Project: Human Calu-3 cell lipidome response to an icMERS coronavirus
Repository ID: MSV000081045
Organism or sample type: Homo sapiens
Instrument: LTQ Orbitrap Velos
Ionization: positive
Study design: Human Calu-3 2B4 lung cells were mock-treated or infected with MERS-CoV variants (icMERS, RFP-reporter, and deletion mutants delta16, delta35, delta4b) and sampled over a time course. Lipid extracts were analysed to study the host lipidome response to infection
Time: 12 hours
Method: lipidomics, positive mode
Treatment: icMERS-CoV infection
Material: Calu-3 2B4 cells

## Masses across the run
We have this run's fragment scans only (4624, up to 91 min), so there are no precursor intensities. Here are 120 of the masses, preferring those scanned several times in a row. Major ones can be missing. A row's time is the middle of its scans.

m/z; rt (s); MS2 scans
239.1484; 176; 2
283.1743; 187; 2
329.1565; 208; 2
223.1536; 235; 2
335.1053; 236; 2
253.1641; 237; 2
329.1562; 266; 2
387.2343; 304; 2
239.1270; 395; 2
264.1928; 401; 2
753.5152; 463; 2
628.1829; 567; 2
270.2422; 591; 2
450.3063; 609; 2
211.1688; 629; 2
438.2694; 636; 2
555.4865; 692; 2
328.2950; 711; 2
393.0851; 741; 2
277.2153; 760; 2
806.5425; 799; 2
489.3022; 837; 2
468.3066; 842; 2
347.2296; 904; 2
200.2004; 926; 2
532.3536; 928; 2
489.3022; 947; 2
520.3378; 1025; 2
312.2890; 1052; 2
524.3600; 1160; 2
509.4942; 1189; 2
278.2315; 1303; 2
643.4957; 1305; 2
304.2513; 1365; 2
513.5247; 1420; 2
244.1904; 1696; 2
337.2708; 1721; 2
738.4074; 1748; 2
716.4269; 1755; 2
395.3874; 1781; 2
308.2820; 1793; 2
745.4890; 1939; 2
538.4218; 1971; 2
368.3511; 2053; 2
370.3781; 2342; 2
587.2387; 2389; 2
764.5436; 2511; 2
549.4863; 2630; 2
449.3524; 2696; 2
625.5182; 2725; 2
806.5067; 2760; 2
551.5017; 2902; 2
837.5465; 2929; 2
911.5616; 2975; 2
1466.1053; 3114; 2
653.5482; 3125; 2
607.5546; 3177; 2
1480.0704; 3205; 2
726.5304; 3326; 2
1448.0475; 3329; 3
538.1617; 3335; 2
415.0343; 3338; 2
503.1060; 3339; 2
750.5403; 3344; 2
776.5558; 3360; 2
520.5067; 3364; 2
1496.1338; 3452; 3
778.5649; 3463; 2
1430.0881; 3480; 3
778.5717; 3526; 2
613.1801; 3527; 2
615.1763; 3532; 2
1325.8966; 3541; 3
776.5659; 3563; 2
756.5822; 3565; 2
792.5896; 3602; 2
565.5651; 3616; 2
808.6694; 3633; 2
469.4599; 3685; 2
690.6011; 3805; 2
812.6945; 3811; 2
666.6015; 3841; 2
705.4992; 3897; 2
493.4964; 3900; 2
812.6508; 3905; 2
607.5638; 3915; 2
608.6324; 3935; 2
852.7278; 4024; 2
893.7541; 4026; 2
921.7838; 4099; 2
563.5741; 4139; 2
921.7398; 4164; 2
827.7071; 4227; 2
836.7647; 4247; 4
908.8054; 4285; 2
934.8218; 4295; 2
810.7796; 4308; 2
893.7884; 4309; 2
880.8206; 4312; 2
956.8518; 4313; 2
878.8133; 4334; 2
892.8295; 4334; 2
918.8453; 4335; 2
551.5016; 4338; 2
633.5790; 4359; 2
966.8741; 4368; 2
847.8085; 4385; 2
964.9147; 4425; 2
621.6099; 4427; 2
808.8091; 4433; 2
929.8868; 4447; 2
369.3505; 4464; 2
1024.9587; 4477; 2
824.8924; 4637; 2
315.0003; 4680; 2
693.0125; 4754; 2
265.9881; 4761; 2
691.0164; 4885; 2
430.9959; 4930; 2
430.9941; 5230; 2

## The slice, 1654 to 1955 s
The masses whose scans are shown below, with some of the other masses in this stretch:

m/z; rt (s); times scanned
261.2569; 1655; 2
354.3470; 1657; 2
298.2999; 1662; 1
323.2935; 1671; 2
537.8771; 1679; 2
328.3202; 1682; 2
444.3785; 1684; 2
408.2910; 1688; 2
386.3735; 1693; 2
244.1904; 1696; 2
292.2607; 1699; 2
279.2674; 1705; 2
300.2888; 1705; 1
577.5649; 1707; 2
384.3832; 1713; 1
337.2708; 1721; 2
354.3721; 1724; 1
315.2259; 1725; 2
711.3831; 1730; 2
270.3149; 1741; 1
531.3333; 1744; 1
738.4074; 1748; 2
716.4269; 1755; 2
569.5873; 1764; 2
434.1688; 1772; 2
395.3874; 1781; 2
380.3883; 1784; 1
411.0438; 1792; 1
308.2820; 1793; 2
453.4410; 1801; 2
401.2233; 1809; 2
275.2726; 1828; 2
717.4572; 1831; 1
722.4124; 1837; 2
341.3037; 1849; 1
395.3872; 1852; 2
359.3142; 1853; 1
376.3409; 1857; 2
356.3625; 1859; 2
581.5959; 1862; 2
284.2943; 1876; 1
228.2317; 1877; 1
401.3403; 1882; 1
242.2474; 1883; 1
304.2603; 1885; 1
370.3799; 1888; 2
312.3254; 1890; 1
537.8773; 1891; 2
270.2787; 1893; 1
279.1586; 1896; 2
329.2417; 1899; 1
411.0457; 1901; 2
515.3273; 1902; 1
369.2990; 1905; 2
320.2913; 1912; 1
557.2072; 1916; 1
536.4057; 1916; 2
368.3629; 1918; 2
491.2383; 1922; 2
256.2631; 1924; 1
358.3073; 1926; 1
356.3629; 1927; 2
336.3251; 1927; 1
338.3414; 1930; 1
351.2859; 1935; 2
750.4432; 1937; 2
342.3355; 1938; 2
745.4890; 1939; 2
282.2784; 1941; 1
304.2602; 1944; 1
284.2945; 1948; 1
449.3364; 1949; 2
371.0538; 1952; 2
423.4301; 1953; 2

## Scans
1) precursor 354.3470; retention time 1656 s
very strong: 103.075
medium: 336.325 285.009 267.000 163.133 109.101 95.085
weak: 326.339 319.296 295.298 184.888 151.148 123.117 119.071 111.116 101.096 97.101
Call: By mass alone: 109.101 C8H13+, 103.075 C5H11O2+, 95.085 C7H11+. No confident formula. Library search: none.

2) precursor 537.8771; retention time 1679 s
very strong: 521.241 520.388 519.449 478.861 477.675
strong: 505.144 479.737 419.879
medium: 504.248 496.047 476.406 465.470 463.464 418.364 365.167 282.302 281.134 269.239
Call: Reads as inorganic or metal-containing ion. A better scan would help confirm this.

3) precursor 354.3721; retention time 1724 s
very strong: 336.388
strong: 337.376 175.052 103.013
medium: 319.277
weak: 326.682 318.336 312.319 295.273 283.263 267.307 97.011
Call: Best ion formula, uncertain: C23H48NO+. This ion alone may not settle the call. Some main peaks are unassigned, so the spectrum may be mixed.

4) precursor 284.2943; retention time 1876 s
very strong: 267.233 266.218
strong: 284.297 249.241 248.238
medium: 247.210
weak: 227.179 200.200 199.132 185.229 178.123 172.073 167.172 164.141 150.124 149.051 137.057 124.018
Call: Best ion formula, uncertain: C18H38NO+. A better scan would help confirm this. Some main peaks are unassigned, so the spectrum may be mixed.

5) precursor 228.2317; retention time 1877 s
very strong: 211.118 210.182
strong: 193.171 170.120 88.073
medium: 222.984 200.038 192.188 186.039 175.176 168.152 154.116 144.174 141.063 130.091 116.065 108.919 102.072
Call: Best ion formula, uncertain: C14H30NO+. Some main peaks are unassigned, so the spectrum may be mixed.

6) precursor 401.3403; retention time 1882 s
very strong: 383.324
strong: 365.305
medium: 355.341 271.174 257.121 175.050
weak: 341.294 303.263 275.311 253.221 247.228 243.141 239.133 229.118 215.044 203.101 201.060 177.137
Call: Best ion formula, uncertain: C27H45O2+. A better scan would help confirm this.

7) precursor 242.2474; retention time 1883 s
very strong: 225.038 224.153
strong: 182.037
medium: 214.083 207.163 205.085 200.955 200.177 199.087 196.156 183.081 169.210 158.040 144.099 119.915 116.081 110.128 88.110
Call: Best ion formula, uncertain: C15H32NO+. A better scan would help confirm this. Some main peaks are unassigned, so the spectrum may be mixed.

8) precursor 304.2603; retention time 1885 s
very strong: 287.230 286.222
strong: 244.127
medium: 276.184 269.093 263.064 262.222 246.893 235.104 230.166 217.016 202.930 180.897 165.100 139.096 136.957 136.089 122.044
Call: Composition C18H35NNaO+; not identified further. This ion alone may not settle the call.

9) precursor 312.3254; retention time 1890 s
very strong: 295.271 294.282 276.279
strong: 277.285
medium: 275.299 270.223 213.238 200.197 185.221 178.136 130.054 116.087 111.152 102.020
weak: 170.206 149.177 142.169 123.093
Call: Best ion formula, uncertain: C20H42NO+. A better scan would help confirm this.

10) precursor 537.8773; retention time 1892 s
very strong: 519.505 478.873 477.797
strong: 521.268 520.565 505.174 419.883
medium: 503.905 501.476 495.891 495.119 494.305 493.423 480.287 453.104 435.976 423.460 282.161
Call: Reads as inorganic or metal-containing ion. A better scan would help confirm this.

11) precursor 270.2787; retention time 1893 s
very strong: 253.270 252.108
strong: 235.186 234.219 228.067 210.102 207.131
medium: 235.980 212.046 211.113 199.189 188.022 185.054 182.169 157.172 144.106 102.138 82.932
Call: Best ion formula, uncertain: C17H36NO+. A better scan would help confirm this. Some main peaks are unassigned, so the spectrum may be mixed.

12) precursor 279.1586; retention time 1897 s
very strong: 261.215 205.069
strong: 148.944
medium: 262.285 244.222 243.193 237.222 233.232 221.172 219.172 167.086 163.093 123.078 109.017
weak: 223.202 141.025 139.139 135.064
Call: Composition C16H23O4+; not identified further. A better scan would help confirm this. Some main peaks are unassigned, so the spectrum may be mixed.

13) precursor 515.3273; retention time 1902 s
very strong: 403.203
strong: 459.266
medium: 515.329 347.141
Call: C31H48O4P+; most likely C31H47O4P as [M+H]+. No structure assigned.
Peaks:
- 515.329: precursor
- 459.266: C27H40O4P+
- 403.203: C23H32O4P+
- 347.141: C19H24O4P+

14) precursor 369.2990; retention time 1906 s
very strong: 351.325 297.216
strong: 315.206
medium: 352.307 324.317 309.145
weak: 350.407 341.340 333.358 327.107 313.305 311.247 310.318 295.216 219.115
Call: Best ion formula, uncertain: C22H41O4+. A better scan would help confirm this. Some main peaks are unassigned, so the spectrum may be mixed.

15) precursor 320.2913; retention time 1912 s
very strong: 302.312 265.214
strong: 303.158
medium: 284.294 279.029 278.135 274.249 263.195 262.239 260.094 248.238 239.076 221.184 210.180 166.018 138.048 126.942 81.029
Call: Best ion formula, uncertain: C19H39NNaO+. This ion alone may not settle the call.

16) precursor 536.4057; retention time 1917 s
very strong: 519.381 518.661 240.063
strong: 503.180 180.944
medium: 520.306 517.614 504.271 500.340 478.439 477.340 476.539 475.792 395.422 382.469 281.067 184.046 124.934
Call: Composition C28H59NO6P+; not identified further. A better scan would help confirm this.

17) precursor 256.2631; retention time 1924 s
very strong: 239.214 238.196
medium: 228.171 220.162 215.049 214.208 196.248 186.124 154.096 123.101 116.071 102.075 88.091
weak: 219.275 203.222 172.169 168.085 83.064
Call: Best ion formula, uncertain: C16H34NO+. A better scan would help confirm this. Some main peaks are unassigned, so the spectrum may be mixed.

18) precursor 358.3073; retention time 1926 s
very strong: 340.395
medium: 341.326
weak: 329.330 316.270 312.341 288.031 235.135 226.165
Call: Composition C22H41NNaO+; not identified further. This ion alone may not settle the call.

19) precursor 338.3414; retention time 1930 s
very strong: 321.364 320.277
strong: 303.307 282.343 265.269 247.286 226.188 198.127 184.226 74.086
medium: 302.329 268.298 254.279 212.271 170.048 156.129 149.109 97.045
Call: Best ion formula, uncertain: C22H44NO+. A better scan would help confirm this.

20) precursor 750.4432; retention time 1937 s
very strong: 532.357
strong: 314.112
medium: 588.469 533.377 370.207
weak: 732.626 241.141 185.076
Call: C44H61N3NaO6+; most likely C44H61N3O6 as [M+Na]+. No structure assigned. A better scan would help confirm this.
Candidates for C44H61N3O6 [M+Na]+, with the chance of each:
- CC(C)(C)c1cc(Cn2c(=O)n(Cc3cc(C(C)(C)C)c(O)c(C(C)(C)C)c3)c(=O)n(Cc3cc(C(C)(C)C)c(O)c(C(C)(C)C)c3)c2=O)ccc1O 0.17
- something else 0.83
Peaks:
- 314.112: C14H17N3NaO4+

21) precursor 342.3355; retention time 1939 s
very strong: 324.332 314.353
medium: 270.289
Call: Best ion formula, uncertain: C21H44NO2+. Some main peaks are unassigned, so the spectrum may be mixed.

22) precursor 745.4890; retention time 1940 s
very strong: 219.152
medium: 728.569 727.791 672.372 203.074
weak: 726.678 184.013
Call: Comes out with scan 20, and the two masses fit one molecule, C44H61N3O6, as [M+Na]+ there and [M+NH4]+ here. The ion is then C44H65N4O6+.

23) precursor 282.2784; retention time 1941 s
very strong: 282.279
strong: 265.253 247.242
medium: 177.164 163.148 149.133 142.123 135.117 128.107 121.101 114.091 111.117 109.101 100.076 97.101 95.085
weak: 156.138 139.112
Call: Tentatively the lipid FA 18:1 amide (C18H35NO, [M+H]+).
Peaks:
- 282.279: precursor
- 265.253: C18H33O+
- 247.242: C18H31+
- 156.138: C9H18NO+
- 149.133: C11H17+
- 142.123: C8H16NO+
- 139.112: C9H15O+
- 135.117: C10H15+
- 128.107: C7H14NO+
- 121.101: C9H13+
- 114.091: C6H12NO+
- 111.117: C8H15+
- 109.101: C8H13+
- 100.076: C5H10NO+
- 97.101: C7H13+
- 95.085: C7H11+

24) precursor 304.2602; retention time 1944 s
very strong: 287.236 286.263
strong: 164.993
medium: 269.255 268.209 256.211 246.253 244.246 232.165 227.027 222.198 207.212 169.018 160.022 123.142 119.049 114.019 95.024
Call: Best ion formula, uncertain: C18H35NNaO+. This ion alone may not settle the call.

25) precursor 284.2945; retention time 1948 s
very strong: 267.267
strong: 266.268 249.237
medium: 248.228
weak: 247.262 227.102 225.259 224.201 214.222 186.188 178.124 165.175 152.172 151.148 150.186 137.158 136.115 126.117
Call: Best ion formula, uncertain: C18H38NO+. A better scan would help confirm this. Some main peaks are unassigned, so the spectrum may be mixed.

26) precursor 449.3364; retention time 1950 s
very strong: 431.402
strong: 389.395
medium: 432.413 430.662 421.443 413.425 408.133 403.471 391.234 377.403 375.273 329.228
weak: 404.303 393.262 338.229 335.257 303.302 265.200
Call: Best ion formula, uncertain: C26H45N2O4+. A better scan would help confirm this. Some main peaks are unassigned, so the spectrum may be mixed.

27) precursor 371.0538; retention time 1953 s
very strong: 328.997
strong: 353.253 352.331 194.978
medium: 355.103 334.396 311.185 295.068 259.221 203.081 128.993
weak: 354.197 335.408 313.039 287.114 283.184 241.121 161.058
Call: Reads as metal adduct ion. A better scan would help confirm this.

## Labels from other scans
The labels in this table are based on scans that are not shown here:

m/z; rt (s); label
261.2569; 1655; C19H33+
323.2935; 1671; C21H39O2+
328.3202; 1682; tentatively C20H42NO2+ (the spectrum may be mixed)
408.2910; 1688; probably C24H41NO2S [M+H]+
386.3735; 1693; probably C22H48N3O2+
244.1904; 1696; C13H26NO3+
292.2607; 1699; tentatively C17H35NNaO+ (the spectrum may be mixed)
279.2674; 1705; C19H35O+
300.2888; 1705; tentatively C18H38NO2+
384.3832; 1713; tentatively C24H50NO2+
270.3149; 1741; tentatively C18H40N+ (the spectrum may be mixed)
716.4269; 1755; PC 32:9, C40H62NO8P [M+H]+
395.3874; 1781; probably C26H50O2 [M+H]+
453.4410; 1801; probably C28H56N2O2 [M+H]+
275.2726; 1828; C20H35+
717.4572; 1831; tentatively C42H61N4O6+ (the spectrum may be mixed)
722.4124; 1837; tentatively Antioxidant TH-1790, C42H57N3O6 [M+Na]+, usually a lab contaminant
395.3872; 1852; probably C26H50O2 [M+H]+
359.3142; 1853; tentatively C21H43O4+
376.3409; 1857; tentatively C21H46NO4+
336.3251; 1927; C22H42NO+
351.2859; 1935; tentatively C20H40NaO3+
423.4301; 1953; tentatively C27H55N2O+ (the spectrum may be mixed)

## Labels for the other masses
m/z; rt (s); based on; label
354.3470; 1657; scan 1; unknown
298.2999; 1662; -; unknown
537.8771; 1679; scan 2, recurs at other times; probably an inorganic or metal-containing ion (perhaps background, or a peak's tail)
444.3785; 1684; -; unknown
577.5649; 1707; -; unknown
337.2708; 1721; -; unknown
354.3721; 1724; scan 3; tentatively C23H48NO+ (the spectrum may be mixed)
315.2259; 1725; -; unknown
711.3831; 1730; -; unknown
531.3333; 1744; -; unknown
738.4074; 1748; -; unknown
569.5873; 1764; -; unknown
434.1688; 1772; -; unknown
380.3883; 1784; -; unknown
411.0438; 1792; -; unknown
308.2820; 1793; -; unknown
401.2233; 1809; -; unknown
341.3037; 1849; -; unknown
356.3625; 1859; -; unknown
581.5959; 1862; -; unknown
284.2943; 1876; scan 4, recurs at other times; tentatively C18H38NO+ (the spectrum may be mixed) (perhaps background, or a peak's tail)
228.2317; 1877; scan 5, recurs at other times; tentatively C14H30NO+ (the spectrum may be mixed) (perhaps background, or a peak's tail)
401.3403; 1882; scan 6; tentatively C27H45O2+
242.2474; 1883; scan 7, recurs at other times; tentatively C15H32NO+ (the spectrum may be mixed) (perhaps background, or a peak's tail)
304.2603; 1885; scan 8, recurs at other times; probably C18H35NNaO+ (perhaps background, or a peak's tail)
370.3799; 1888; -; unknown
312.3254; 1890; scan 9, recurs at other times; tentatively C20H42NO+ (perhaps background, or a peak's tail)
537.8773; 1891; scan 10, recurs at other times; probably an inorganic or metal-containing ion (perhaps background, or a peak's tail)
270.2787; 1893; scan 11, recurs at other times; tentatively C17H36NO+ (the spectrum may be mixed) (perhaps background, or a peak's tail)
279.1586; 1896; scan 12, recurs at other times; probably C16H23O4+ (the spectrum may be mixed) (perhaps background, or a peak's tail)
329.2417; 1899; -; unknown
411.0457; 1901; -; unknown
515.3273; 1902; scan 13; probably C31H47O4P [M+H]+
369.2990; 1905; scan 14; tentatively C22H41O4+ (the spectrum may be mixed)
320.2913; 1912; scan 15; tentatively C19H39NNaO+
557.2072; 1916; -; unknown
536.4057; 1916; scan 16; probably C28H59NO6P+
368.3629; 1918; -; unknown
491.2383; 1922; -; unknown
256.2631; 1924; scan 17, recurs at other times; tentatively C16H34NO+ (the spectrum may be mixed) (perhaps background, or a peak's tail)
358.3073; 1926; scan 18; probably C22H41NNaO+
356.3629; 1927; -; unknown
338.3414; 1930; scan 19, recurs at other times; tentatively C22H44NO+ (perhaps background, or a peak's tail)
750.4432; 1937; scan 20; probably C44H61N3O6 [M+Na]+
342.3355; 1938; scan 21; tentatively C21H44NO2+ (the spectrum may be mixed)
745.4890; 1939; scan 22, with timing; probably [M+NH4]+ of the molecule that gives 750.4432 (C44H61N3O6)
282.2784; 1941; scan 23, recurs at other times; tentatively FA 18:1 amide, C18H35NO [M+H]+, usually a lab contaminant (perhaps background, or a peak's tail)
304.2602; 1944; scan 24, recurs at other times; tentatively C18H35NNaO+ (perhaps background, or a peak's tail)
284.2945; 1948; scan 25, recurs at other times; tentatively C18H38NO+ (the spectrum may be mixed) (perhaps background, or a peak's tail)
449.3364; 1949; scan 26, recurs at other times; tentatively C26H45N2O4+ (the spectrum may be mixed) (perhaps background, or a peak's tail)
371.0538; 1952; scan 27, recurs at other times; probably a metal adduct ion (perhaps background, or a peak's tail)

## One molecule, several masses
- At 1937 s, 2 masses probably come from one molecule, C44H61N3O6: 750.4432 [M+Na]+ and 745.4890 [M+NH4]+.